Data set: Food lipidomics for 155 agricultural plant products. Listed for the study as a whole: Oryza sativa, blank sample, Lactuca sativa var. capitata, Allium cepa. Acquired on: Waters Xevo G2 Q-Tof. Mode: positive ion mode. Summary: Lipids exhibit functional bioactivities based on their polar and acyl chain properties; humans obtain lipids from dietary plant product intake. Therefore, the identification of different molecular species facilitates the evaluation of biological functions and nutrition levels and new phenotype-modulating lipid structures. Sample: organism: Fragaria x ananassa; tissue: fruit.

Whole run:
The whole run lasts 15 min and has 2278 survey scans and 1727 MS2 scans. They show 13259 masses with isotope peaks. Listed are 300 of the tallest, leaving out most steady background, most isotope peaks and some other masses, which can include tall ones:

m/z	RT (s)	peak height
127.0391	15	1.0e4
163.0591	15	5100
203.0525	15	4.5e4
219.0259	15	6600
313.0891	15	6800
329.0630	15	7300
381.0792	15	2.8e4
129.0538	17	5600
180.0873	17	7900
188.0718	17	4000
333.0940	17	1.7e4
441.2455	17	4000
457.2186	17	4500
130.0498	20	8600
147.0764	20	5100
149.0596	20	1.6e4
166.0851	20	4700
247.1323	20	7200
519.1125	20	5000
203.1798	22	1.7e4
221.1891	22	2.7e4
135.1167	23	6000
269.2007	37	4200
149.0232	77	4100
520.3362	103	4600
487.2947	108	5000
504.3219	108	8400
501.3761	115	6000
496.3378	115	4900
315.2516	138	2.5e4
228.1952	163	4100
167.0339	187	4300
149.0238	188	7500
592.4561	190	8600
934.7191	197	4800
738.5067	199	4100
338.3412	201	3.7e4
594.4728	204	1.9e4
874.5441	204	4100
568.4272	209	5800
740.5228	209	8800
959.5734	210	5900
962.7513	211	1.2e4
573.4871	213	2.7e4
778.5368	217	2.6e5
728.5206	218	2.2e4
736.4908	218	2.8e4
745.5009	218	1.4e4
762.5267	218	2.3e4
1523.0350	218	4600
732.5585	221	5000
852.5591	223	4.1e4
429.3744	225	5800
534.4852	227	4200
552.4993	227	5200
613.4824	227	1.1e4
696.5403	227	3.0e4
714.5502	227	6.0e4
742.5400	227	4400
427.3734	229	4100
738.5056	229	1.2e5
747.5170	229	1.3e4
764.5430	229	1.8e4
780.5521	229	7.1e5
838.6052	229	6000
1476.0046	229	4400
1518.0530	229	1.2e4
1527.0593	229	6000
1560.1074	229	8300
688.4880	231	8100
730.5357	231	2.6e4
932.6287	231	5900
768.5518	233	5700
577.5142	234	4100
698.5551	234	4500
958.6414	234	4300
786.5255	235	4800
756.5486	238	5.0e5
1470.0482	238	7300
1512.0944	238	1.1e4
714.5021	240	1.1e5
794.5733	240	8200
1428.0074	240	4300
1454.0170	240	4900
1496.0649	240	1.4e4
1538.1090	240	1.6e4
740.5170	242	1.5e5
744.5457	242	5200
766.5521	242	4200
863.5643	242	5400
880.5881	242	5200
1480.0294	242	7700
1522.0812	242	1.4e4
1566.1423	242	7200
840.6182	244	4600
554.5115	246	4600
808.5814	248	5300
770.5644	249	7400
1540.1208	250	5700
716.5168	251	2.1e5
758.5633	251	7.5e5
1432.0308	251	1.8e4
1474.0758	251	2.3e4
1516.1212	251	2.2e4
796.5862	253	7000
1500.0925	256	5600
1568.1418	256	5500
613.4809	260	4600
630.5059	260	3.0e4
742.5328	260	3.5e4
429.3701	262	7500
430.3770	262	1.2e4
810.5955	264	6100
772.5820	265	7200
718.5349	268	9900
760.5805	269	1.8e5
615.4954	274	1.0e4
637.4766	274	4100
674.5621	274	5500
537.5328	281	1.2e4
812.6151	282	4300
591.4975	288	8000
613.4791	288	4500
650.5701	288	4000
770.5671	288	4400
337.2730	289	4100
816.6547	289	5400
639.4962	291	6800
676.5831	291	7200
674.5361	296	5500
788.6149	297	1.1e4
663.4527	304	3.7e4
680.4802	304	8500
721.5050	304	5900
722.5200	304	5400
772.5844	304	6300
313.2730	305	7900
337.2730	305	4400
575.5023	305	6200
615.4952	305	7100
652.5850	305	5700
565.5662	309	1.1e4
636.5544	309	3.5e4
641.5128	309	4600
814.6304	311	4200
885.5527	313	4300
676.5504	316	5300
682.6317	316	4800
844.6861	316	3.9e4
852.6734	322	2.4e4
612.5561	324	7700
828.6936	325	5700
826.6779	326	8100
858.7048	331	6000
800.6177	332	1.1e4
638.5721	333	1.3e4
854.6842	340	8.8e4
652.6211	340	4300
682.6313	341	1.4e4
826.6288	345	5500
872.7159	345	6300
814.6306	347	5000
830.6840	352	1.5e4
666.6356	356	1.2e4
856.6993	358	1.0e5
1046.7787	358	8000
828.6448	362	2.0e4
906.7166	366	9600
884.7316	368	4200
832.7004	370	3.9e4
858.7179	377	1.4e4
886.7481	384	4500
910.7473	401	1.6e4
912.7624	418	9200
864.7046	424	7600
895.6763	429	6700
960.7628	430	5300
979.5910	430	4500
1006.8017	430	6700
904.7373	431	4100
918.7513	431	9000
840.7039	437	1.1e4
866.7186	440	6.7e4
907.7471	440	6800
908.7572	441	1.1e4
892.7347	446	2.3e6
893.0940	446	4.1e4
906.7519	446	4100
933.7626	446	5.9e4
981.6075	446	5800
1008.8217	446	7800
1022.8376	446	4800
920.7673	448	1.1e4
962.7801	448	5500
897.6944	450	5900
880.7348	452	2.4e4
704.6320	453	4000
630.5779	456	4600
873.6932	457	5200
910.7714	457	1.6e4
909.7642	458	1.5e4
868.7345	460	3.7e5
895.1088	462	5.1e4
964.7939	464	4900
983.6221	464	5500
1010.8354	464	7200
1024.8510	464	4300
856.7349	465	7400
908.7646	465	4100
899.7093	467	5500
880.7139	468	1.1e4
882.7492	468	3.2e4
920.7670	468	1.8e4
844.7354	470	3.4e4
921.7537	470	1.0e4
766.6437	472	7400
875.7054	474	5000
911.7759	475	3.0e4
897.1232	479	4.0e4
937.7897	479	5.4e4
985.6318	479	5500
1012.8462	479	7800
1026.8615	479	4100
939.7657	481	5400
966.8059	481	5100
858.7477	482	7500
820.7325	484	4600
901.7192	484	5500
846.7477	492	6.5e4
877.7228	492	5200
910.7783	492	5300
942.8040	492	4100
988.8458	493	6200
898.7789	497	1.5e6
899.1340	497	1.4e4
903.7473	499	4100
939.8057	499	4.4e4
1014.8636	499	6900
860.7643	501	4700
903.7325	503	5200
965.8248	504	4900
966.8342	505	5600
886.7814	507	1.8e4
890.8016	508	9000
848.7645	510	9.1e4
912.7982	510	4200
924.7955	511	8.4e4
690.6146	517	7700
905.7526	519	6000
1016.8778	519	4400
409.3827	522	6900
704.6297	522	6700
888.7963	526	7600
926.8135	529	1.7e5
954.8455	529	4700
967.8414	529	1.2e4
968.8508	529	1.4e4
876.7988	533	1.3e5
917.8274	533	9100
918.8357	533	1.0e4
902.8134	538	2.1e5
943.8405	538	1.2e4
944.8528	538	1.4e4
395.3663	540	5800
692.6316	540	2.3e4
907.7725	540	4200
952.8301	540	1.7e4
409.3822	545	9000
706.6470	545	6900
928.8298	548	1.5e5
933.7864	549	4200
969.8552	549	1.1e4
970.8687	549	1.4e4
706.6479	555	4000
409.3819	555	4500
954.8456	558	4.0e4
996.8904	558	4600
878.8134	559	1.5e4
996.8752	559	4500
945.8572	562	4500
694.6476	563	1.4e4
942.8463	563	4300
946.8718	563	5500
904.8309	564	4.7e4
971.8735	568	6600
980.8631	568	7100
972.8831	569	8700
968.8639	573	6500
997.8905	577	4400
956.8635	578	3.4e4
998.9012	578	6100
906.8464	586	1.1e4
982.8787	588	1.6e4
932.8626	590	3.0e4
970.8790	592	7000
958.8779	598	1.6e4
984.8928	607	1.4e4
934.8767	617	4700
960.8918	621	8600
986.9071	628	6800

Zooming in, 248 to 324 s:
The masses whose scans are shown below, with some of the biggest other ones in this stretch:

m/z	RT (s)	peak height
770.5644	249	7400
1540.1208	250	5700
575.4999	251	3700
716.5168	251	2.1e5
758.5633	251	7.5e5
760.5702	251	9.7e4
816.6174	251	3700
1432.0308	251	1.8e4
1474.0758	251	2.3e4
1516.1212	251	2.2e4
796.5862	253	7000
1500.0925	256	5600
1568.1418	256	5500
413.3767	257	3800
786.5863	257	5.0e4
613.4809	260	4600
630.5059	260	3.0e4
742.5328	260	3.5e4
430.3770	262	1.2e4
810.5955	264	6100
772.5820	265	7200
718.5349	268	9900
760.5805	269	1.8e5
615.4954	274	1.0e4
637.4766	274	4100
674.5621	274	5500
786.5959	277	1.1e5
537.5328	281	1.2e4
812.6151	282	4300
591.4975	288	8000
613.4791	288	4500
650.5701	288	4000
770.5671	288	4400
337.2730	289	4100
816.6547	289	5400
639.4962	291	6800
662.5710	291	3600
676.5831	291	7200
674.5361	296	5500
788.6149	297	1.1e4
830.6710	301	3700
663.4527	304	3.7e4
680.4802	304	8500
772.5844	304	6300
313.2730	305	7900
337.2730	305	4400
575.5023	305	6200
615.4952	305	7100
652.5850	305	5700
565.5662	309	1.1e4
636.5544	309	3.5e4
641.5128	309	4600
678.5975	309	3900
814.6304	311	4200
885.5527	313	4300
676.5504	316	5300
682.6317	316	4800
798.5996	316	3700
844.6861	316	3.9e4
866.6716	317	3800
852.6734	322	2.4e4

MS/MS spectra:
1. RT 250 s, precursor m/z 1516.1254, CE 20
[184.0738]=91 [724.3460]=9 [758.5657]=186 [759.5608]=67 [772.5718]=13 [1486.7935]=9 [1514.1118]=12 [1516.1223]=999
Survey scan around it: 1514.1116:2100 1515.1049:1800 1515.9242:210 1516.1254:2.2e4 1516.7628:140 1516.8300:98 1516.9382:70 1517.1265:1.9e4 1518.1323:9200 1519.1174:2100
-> Composition C84H161N2O16P2+; not identified further. This ion alone may not settle the call.

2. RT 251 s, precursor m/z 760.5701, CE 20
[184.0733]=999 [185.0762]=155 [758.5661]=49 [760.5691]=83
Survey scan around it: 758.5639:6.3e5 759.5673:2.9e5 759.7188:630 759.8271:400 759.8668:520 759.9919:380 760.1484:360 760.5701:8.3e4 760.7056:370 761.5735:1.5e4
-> Probably PC 34:2, C42H80NO8P, as [M+H]+. The selected precursor is its M+2 isotope peak.

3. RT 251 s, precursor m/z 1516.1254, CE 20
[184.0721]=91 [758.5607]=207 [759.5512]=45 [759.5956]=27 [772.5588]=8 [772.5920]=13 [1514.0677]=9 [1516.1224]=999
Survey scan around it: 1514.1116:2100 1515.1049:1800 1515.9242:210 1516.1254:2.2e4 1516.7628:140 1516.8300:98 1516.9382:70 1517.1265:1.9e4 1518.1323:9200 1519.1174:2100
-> Composition C84H161N2O16P2+; not identified further. This ion alone may not settle the call.

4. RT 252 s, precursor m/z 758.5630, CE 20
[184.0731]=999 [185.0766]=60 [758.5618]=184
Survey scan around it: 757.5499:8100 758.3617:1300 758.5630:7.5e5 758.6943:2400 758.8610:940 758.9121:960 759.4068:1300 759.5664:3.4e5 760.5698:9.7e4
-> Tentatively the lipid PC 34:2 (C42H80NO8P, [M+H]+).
Peak formulas, by exact mass:
  m/z 758.5618 C42H81NO8P+ (precursor)
  m/z 184.0731 C5H15NO4P+

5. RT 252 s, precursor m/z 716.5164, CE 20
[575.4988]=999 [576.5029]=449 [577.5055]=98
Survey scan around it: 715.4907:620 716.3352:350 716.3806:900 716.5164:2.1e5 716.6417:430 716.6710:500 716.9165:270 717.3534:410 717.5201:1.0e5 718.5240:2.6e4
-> Fragments are those of a phosphatidylethanolamine. Mass fits PE 34:2, C39H74NO8P, as [M+H]+.

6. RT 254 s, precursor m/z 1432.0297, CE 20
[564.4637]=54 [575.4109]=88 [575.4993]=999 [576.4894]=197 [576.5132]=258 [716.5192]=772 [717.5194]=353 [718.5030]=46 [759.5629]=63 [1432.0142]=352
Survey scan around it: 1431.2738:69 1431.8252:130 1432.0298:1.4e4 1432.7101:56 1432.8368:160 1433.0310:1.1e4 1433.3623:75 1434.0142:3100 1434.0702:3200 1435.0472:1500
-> Appears at about the same time as scan 5, and the two masses fit one molecule, C39H74NO8P, as [M+H]+ there and [2M+H]+ here. That would make the ion C78H149N2O16P2+.

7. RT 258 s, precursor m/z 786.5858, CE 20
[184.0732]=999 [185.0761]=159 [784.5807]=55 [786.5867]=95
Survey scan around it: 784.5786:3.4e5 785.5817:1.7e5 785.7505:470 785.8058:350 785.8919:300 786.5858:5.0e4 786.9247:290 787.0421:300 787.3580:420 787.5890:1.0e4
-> Probably PC 36:3, C44H82NO8P, as [M+H]+. The selected precursor is its M+2 isotope peak.

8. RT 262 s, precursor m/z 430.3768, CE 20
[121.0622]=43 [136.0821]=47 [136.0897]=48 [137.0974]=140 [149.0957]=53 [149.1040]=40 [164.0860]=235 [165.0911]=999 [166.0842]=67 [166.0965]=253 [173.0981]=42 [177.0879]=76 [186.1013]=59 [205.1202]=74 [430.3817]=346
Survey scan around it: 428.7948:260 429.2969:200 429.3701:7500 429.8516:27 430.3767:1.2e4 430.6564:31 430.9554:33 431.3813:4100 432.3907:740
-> Tentative composition C29H49O2+. The selected precursor is its M+1 isotope peak.

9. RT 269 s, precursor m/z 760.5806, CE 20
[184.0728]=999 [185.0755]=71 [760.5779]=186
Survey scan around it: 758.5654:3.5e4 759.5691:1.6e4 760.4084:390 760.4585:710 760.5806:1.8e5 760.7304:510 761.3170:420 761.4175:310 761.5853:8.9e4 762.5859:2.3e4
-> Likely formula C42H82NO8P ([M+H]+, ion C42H83NO8P+). This scan alone may not settle the call.
Peak formulas, by exact mass:
  m/z 760.5779 C42H83NO8P+ (precursor)
  m/z 184.0728 C5H15NO4P+

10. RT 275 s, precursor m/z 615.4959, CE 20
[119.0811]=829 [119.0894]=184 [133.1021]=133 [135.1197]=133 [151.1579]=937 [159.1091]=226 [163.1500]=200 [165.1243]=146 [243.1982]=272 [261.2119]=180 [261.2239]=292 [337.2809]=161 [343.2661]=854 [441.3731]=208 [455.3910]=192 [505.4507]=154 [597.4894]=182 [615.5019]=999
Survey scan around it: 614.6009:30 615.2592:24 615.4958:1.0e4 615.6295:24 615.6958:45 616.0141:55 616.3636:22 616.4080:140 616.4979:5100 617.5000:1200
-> Composition C39H67O5+; not identified further. This ion alone may not settle the call.

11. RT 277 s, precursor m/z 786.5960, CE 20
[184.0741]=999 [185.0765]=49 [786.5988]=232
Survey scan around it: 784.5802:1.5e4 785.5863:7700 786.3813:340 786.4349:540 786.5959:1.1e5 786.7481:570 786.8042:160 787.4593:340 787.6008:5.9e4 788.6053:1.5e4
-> Composition C44H85NO8P+; not identified further. Class: Glycerophospholipids. This scan alone may not settle the call.

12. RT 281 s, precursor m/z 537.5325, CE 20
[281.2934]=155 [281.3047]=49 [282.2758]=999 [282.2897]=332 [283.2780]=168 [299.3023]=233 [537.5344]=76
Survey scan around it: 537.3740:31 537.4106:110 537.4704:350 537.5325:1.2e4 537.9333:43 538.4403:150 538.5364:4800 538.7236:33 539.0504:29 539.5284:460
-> Composition C34H69N2O2+; not identified further. Some main peaks are unassigned, so the spectrum may be mixed.

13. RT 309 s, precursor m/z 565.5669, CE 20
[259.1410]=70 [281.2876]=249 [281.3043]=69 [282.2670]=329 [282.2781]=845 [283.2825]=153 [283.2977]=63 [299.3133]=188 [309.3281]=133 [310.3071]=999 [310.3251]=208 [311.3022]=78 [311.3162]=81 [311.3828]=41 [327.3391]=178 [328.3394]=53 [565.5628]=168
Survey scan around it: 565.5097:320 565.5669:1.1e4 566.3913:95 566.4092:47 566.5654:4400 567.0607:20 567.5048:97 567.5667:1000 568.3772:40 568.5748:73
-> Tentatively N-[2-(hexadecanoylamino)ethyl]octadecanamide, CCCCCCCCCCCCCCCCCC(=O)NCCNC(=O)CCCCCCCCCCCCCCC or a related isomer (C36H72N2O2, [M+H]+). This scan alone may not settle the call.
Peak formulas, by exact mass:
  m/z 565.5628 C36H73N2O2+ (precursor)
  m/z 327.3391 C20H43N2O+
  m/z 311.3022 C19H39N2O+
  m/z 310.3071 C20H40NO+
  m/z 309.3281 C20H41N2+
  m/z 283.2977 C19H39O+
  m/z 282.2781 C18H36NO+

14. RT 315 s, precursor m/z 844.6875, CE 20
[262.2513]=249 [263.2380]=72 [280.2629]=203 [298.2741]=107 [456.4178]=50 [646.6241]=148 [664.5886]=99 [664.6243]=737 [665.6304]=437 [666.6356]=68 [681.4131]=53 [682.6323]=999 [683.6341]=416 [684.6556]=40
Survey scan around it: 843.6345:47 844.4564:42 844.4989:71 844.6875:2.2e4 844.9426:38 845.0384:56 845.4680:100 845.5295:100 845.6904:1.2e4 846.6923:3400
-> Likely formula C48H93NO10 ([M+H]+, ion C48H94NO10+). Class: Sphingolipids.
Peak formulas, by exact mass:
  m/z 684.6556 C42H86NO5+ (loss of C6H8O5)
  m/z 682.6323 C42H84NO5+ (loss of C6H10O5)
  m/z 664.6243 C42H82NO4+ (loss of C6H12O6)
  m/z 664.5886 C41H78NO5+ (loss of C7H16O5)
  m/z 646.6241 C46H80N+
  m/z 456.4178 C31H54NO+
  m/z 298.2741 C18H36NO2+
  m/z 280.2629 C18H34NO+
  m/z 263.2380 C18H31O+
  m/z 262.2513 C18H32N+

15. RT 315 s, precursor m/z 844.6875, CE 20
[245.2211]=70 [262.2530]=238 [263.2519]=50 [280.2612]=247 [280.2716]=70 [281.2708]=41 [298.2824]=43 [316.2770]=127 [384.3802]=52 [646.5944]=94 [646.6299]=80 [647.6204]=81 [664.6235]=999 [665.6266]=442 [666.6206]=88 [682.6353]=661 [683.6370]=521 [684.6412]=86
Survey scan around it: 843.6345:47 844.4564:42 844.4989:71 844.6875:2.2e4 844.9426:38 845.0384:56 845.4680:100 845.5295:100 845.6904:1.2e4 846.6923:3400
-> Likely formula C48H93NO10 ([M+H]+, ion C48H94NO10+). Class: Sphingolipids.
Peak formulas, by exact mass:
  m/z 683.6370 C46H83O3+
  m/z 682.6353 C42H84NO5+ (loss of C6H10O5)
  m/z 666.6206 C45H80NO2+
  m/z 664.6235 C42H82NO4+ (loss of C6H12O6)
  m/z 646.6299 C46H80N+
  m/z 646.5944 C38H80NO6+ (loss of C10H14O4)
  m/z 384.3802 C24H50NO2+
  m/z 280.2612 C18H34NO+
  m/z 262.2530 C18H32N+

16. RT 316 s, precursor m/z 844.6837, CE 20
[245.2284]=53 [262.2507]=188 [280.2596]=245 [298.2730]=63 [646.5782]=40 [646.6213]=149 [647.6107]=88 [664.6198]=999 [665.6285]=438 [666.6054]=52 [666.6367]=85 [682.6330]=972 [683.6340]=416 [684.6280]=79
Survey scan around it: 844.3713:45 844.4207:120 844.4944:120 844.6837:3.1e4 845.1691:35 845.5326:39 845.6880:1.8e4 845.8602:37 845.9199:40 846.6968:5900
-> Likely formula C48H93NO10 ([M+H]+, ion C48H94NO10+).
Peak formulas, by exact mass:
  m/z 684.6280 C45H82NO3+
  m/z 682.6330 C42H84NO5+ (loss of C6H10O5)
  m/z 666.6367 C42H84NO4+ (loss of C6H10O6)
  m/z 666.6054 C41H80NO5+ (loss of C7H14O5)
  m/z 665.6285 C46H81O2+
  m/z 664.6198 C42H82NO4+ (loss of C6H12O6)
  m/z 647.6107 C46H79O+
  m/z 646.6213 C46H80N+
  m/z 298.2730 C18H36NO2+
  m/z 262.2507 C18H32N+
  m/z 245.2284 C18H29+

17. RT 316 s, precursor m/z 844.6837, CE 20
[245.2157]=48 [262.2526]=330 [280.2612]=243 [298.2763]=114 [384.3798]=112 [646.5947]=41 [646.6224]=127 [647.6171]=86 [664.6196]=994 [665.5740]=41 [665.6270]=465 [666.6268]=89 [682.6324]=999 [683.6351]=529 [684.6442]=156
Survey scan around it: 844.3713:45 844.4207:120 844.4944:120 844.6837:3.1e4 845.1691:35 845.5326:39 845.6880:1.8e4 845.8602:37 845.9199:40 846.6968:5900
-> Likely formula C48H93NO10 ([M+H]+, ion C48H94NO10+).
Peak formulas, by exact mass:
  m/z 684.6442 C42H86NO5+ (loss of C6H8O5)
  m/z 683.6351 C46H83O3+
  m/z 682.6324 C42H84NO5+ (loss of C6H10O5)
  m/z 665.6270 C46H81O2+
  m/z 665.5740 C41H77O6+ (loss of C7H17NO4)
  m/z 664.6196 C42H82NO4+ (loss of C6H12O6)
  m/z 647.6171 C46H79O+
  m/z 646.6224 C46H80N+
  m/z 646.5947 C38H80NO6+ (loss of C10H14O4)
  m/z 384.3798 C24H50NO2+
  m/z 298.2763 C18H36NO2+
  m/z 280.2612 C18H34NO+
  m/z 262.2526 C18H32N+

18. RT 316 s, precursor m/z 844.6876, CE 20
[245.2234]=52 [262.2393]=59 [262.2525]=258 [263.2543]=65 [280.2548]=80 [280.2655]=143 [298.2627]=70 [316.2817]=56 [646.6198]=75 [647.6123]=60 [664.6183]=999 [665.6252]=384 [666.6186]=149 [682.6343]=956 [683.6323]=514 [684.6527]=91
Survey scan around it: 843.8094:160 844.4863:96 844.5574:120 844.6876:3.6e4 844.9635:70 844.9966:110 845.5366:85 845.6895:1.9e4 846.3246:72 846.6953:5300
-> Likely formula C48H93NO10 ([M+H]+, ion C48H94NO10+).
Peak formulas, by exact mass:
  m/z 684.6527 C42H86NO5+ (loss of C6H8O5)
  m/z 683.6323 C46H83O3+
  m/z 682.6343 C42H84NO5+ (loss of C6H10O5)
  m/z 666.6186 C45H80NO2+
  m/z 665.6252 C46H81O2+
  m/z 664.6183 C42H82NO4+ (loss of C6H12O6)
  m/z 647.6123 C46H79O+
  m/z 646.6198 C42H80NO3+ (loss of C6H14O7)
  m/z 316.2817 C18H38NO3+
  m/z 280.2655 C18H34NO+
  m/z 262.2525 C18H32N+
  m/z 262.2393 C14H32NO3+

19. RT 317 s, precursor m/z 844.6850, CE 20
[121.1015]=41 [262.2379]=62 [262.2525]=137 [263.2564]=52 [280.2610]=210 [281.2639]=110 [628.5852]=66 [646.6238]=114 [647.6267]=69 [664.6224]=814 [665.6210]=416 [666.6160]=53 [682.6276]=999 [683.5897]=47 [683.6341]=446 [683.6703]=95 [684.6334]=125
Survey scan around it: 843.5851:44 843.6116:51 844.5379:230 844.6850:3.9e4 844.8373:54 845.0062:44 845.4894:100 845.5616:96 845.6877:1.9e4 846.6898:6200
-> Likely formula C48H93NO10 ([M+H]+, ion C48H94NO10+). Class: Sphingolipids.
Peak formulas, by exact mass:
  m/z 684.6334 C45H82NO3+
  m/z 683.6703 C47H87O2+
  m/z 683.6341 C46H83O3+
  m/z 666.6160 C45H80NO2+
  m/z 665.6210 C46H81O2+
  m/z 664.6224 C42H82NO4+ (loss of C6H12O6)
  m/z 647.6267 C43H83O3+ (loss of C5H11NO7)
  m/z 646.6238 C46H80N+
  m/z 628.5852 C38H78NO5+
  m/z 280.2610 C18H34NO+
  m/z 262.2525 C18H32N+
  m/z 262.2379 C14H32NO3+
  m/z 121.1015 C9H13+

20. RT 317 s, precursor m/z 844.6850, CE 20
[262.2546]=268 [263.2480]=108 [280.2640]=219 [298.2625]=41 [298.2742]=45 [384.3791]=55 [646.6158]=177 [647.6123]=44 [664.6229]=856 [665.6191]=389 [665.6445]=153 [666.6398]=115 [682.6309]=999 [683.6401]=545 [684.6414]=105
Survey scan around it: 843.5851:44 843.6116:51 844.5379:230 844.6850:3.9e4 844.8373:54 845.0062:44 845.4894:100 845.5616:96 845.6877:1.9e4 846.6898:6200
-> Likely formula C48H93NO10 ([M+H]+, ion C48H94NO10+).
Peak formulas, by exact mass:
  m/z 683.6401 C46H83O3+
  m/z 682.6309 C42H84NO5+ (loss of C6H10O5)
  m/z 666.6398 C42H84NO4+ (loss of C6H10O6)
  m/z 665.6445 C43H85O4+ (loss of C5H9NO6)
  m/z 665.6191 C46H81O2+
  m/z 664.6229 C42H82NO4+ (loss of C6H12O6)
  m/z 647.6123 C46H79O+
  m/z 646.6158 C42H80NO3+ (loss of C6H14O7)
  m/z 384.3791 C24H50NO2+
  m/z 298.2742 C18H36NO2+
  m/z 280.2640 C18H34NO+
  m/z 262.2546 C18H32N+

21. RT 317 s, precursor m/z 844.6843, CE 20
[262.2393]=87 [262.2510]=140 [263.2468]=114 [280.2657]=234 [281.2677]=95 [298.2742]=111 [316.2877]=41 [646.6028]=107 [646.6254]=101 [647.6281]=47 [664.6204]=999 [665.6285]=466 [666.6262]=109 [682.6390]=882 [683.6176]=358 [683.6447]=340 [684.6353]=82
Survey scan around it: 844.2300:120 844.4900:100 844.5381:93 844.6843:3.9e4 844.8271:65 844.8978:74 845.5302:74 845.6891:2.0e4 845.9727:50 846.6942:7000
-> Likely formula C48H93NO10 ([M+H]+, ion C48H94NO10+).
Peak formulas, by exact mass:
  m/z 684.6353 C45H82NO3+
  m/z 683.6176 C42H83O6+ (loss of C6H11NO4)
  m/z 682.6390 C42H84NO5+ (loss of C6H10O5)
  m/z 665.6285 C46H81O2+
  m/z 664.6204 C42H82NO4+ (loss of C6H12O6)
  m/z 646.6254 C46H80N+
  m/z 646.6028 C38H80NO6+ (loss of C10H14O4)
  m/z 316.2877 C18H38NO3+
  m/z 298.2742 C18H36NO2+
  m/z 280.2657 C18H34NO+
  m/z 262.2510 C18H32N+
  m/z 262.2393 C14H32NO3+

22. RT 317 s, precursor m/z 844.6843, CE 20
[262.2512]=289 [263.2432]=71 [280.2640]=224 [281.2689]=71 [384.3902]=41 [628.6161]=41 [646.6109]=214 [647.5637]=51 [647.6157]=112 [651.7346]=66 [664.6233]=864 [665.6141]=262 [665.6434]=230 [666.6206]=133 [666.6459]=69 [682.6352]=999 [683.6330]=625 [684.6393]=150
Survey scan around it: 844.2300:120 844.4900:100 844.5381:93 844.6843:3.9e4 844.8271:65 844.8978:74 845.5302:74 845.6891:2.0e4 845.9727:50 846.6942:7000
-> Likely formula C48H93NO10 ([M+H]+, ion C48H94NO10+). Class: Sphingolipids.
Peak formulas, by exact mass:
  m/z 683.6330 C46H83O3+
  m/z 682.6352 C42H84NO5+ (loss of C6H10O5)
  m/z 666.6206 C45H80NO2+
  m/z 665.6434 C43H85O4+ (loss of C5H9NO6)
  m/z 665.6141 C42H81O5+ (loss of C6H13NO5)
  m/z 664.6233 C42H82NO4+ (loss of C6H12O6)
  m/z 647.6157 C46H79O+
  m/z 646.6109 C42H80NO3+ (loss of C6H14O7)
  m/z 280.2640 C18H34NO+
  m/z 262.2512 C18H32N+

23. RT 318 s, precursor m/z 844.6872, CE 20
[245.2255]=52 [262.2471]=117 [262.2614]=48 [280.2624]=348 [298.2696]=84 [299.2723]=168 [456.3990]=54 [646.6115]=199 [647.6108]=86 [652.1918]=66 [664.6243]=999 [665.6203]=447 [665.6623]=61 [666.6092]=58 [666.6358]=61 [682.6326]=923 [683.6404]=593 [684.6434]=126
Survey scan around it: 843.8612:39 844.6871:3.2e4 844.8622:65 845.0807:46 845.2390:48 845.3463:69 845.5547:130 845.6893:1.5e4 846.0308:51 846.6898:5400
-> Likely formula C48H93NO10 ([M+H]+, ion C48H94NO10+).
Peak formulas, by exact mass:
  m/z 682.6326 C42H84NO5+ (loss of C6H10O5)
  m/z 666.6358 C42H84NO4+ (loss of C6H10O6)
  m/z 666.6092 C41H80NO5+ (loss of C7H14O5)
  m/z 665.6623 C47H85O+
  m/z 665.6203 C46H81O2+
  m/z 664.6243 C42H82NO4+ (loss of C6H12O6)
  m/z 647.6108 C46H79O+
  m/z 646.6115 C42H80NO3+ (loss of C6H14O7)
  m/z 299.2723 C22H35+
  m/z 280.2624 C18H34NO+
  m/z 245.2255 C18H29+

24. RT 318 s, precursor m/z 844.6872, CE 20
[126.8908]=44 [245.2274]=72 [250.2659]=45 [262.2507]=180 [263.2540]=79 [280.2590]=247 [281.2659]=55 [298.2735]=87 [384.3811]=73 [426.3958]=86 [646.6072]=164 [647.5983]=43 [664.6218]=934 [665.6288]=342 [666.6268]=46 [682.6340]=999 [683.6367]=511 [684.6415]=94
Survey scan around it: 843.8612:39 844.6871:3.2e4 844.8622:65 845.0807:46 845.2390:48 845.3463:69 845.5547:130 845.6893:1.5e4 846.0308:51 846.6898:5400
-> Likely formula C48H93NO10 ([M+H]+, ion C48H94NO10+).
Peak formulas, by exact mass:
  m/z 683.6367 C46H83O3+
  m/z 682.6340 C42H84NO5+ (loss of C6H10O5)
  m/z 665.6288 C46H81O2+
  m/z 664.6218 C42H82NO4+ (loss of C6H12O6)
  m/z 647.5983 C42H79O4+ (loss of C6H15NO6)
  m/z 646.6072 C42H80NO3+ (loss of C6H14O7)
  m/z 426.3958 C26H52NO3+
  m/z 384.3811 C24H50NO2+
  m/z 298.2735 C18H36NO2+
  m/z 262.2507 C18H32N+
  m/z 245.2274 C18H29+

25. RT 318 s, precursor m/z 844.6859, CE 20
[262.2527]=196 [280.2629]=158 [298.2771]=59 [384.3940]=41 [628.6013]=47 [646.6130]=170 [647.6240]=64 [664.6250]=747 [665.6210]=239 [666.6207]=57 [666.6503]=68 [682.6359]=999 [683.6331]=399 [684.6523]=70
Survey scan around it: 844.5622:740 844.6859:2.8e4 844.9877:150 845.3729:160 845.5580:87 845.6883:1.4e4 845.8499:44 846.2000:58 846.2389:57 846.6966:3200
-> Likely formula C48H93NO10 ([M+H]+, ion C48H94NO10+).
Peak formulas, by exact mass:
  m/z 684.6523 C42H86NO5+ (loss of C6H8O5)
  m/z 683.6331 C46H83O3+
  m/z 682.6359 C42H84NO5+ (loss of C6H10O5)
  m/z 666.6503 C46H84NO+
  m/z 666.6207 C45H80NO2+
  m/z 665.6210 C46H81O2+
  m/z 664.6250 C42H82NO4+ (loss of C6H12O6)
  m/z 646.6130 C42H80NO3+ (loss of C6H14O7)
  m/z 298.2771 C18H36NO2+
  m/z 280.2629 C18H34NO+
  m/z 262.2527 C18H32N+

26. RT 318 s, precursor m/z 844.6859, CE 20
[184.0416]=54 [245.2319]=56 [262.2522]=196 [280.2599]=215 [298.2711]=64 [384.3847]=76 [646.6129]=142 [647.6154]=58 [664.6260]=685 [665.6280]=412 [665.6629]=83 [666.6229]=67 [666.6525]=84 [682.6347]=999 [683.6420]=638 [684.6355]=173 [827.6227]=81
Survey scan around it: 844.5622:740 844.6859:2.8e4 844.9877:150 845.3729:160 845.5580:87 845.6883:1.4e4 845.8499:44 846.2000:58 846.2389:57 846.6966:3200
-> Likely formula C48H93NO10 ([M+H]+, ion C48H94NO10+).
Peak formulas, by exact mass:
  m/z 684.6355 C45H82NO3+
  m/z 682.6347 C42H84NO5+ (loss of C6H10O5)
  m/z 666.6525 C46H84NO+
  m/z 666.6229 C45H80NO2+
  m/z 665.6629 C47H85O+
  m/z 665.6280 C46H81O2+
  m/z 664.6260 C42H82NO4+ (loss of C6H12O6)
  m/z 646.6129 C42H80NO3+ (loss of C6H14O7)
  m/z 384.3847 C24H50NO2+
  m/z 298.2711 C18H36NO2+
  m/z 262.2522 C18H32N+

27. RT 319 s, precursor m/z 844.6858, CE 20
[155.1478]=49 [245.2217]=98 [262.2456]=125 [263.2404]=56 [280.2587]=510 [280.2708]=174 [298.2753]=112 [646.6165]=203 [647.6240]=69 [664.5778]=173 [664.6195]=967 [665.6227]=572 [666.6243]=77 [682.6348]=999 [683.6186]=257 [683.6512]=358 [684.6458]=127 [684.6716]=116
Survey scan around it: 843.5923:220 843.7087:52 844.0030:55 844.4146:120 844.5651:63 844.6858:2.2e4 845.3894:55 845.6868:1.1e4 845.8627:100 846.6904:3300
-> Likely formula C48H93NO10 ([M+H]+, ion C48H94NO10+). Class: Sphingolipids.
Peak formulas, by exact mass:
  m/z 684.6716 C46H86NO2+
  m/z 684.6458 C42H86NO5+ (loss of C6H8O5)
  m/z 683.6512 C43H87O5+ (loss of C5H7NO5)
  m/z 683.6186 C42H83O6+ (loss of C6H11NO4)
  m/z 682.6348 C42H84NO5+ (loss of C6H10O5)
  m/z 665.6227 C46H81O2+
  m/z 664.6195 C42H82NO4+ (loss of C6H12O6)
  m/z 646.6165 C42H80NO3+ (loss of C6H14O7)
  m/z 298.2753 C18H36NO2+

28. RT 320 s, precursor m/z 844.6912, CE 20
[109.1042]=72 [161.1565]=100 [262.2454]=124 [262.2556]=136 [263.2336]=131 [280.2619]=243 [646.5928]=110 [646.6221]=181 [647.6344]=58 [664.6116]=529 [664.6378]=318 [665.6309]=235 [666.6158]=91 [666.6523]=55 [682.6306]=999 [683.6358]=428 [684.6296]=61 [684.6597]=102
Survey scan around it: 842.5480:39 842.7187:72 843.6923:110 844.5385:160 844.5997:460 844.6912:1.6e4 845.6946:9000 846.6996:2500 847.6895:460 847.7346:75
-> Likely formula C48H93NO10 ([M+H]+, ion C48H94NO10+).
Peak formulas, by exact mass:
  m/z 684.6597 C46H86NO2+
  m/z 684.6296 C45H82NO3+
  m/z 682.6306 C42H84NO5+ (loss of C6H10O5)
  m/z 666.6523 C46H84NO+
  m/z 666.6158 C45H80NO2+
  m/z 664.6378 C46H82NO+
  m/z 647.6344 C43H83O3+ (loss of C5H11NO7)
  m/z 646.6221 C46H80N+
  m/z 646.5928 C38H80NO6+ (loss of C10H14O4)
  m/z 280.2619 C18H34NO+
  m/z 262.2556 C18H32N+

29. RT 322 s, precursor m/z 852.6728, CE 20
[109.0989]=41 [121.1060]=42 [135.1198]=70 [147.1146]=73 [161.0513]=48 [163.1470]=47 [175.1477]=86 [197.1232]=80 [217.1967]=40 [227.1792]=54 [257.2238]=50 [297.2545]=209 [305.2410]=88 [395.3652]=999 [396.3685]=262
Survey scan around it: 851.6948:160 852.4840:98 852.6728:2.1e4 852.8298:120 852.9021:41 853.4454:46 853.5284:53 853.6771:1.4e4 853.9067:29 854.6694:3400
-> Tentatively CCC=CCC=CCC=CCC=CCCCCC(=O)OCC1OC(OC2CCC3(C)C(=CCC4C3CCC3(C)C(C(C)CCC(CC)C(C)C)CCC43)C2)C(O)C(O)C1O or a related isomer (C53H86O7, [M+NH4]+). Class: Steroids and steroid derivatives.
Peak formulas, by exact mass:
  m/z 395.3652 C29H47+
  m/z 297.2545 C22H33+
  m/z 257.2238 C19H29+
  m/z 227.1792 C17H23+
  m/z 217.1967 C16H25+
  m/z 175.1477 C13H19+
  m/z 163.1470 C12H19+
Chance of each structure for C53H86O7 [M+NH4]+:
  CCC=CCC=CCC=CCC=CCCCCC(=O)OCC1OC(OC2CCC3(C)C(=CCC4C3CCC3(C)C(C(C)CCC(CC)C(C)C)CCC43)C2)C(O)C(O)C1O: 0.25
  18:3-Glc-Stigmasterol, CCC=CCC=CCC=CCCCCCCCC(=O)OCC1OC(OC2CCC3(C)C(=CCC4C3CCC3(C)C(C(C)C=CC(CC)C(C)C)CCC43)C2)C(O)C(O)C1O: 0.06
  other: 0.69

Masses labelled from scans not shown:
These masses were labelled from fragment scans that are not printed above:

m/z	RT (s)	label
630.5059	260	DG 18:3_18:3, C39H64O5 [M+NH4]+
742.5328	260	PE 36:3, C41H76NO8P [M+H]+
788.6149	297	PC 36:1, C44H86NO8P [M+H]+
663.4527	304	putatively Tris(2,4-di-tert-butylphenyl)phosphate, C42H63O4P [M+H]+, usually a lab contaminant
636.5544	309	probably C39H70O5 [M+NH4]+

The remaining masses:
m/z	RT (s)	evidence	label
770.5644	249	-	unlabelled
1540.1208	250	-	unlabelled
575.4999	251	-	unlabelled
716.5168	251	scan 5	PE 34:2, C39H74NO8P [M+H]+
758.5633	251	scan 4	tentatively PC 34:2, C42H80NO8P [M+H]+
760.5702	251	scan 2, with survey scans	probably an isotope peak of 758.5633
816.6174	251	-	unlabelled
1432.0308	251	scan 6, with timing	probably [2M+H]+ of the molecule that gives 716.5168 (PE 34:2)
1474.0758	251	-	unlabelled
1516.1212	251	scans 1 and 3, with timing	probably [2M+H]+ of the molecule that gives 758.5633 (tentatively PC 34:2)
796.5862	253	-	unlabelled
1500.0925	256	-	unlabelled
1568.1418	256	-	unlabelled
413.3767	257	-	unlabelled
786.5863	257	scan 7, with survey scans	probably an isotope peak of 784.5796
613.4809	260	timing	probably [M+H]+ of the molecule that gives 630.5059 (DG 18:3_18:3)
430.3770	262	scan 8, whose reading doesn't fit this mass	unlabelled
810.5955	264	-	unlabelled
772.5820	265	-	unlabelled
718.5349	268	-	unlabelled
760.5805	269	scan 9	probably C42H82NO8P [M+H]+
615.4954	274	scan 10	probably C39H67O5+
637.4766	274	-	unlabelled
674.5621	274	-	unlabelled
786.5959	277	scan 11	probably C44H85NO8P+
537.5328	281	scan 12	probably C34H69N2O2+ (the spectrum may be mixed)
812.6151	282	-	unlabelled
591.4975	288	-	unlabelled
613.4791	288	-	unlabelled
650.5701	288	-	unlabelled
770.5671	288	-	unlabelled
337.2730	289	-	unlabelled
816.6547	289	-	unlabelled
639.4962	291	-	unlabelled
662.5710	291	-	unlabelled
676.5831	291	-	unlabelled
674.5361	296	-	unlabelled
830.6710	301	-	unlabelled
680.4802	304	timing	probably [M+NH4]+ of the molecule that gives 663.4527 (putatively Tris(2,4-di-tert-butylphenyl)phosphate), usually a lab contaminant
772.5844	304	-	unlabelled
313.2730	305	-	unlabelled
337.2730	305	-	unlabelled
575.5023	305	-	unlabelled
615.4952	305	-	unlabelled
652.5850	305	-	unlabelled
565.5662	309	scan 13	tentatively N-[2-(hexadecanoylamino)ethyl]octadecanamide or an isomer, C36H72N2O2 [M+H]+, usually a lab contaminant
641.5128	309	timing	probably [M+Na]+ of the molecule that gives 636.5544 (C39H70O5)
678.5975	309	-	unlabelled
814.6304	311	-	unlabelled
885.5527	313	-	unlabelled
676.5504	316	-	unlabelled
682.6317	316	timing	probably an in-source fragment of the molecule that gives 844.6861 (C48H93NO10)
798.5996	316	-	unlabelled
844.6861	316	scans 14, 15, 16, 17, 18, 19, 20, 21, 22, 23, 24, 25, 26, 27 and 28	probably C48H93NO10 [M+H]+
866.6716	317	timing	probably [M+Na]+ of the molecule that gives 844.6861 (C48H93NO10)
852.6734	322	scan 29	tentatively CCC=CCC=CCC=CCC=CCCCCC(=O)OCC1OC(OC2CCC3(C)C(=CCC4C3CCC3(C)C(C(C)CCC(CC)C(C)C)CCC43)C2)C(O)C(O)C1O or an isomer, C53H86O7 [M+NH4]+

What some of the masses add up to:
- At 251 s, 2 masses probably come from one molecule, PE 34:2 (C39H74NO8P): 716.5168 [M+H]+ and 1432.0308 [2M+H]+.
- At 251 s, 2 masses probably come from one molecule, tentatively PC 34:2 (C42H80NO8P): 758.5633 [M+H]+ and 1516.1212 [2M+H]+.
- At 260 s, 2 masses probably come from one molecule, DG 18:3_18:3 (C39H64O5): 630.5059 [M+NH4]+ and 613.4809 [M+H]+.
- At 304 s, 2 masses probably come from one molecule, putatively Tris(2,4-di-tert-butylphenyl)phosphate (C42H63O4P), usually a lab contaminant: 663.4527 [M+H]+ and 680.4802 [M+NH4]+.
- At 309 s, 2 masses probably come from one molecule, C39H70O5: 636.5544 [M+NH4]+ and 641.5128 [M+Na]+.
- At 316 s, 3 masses probably come from one molecule, C48H93NO10: 844.6861 [M+H]+, 866.6716 [M+Na]+ and 682.6317 fragment.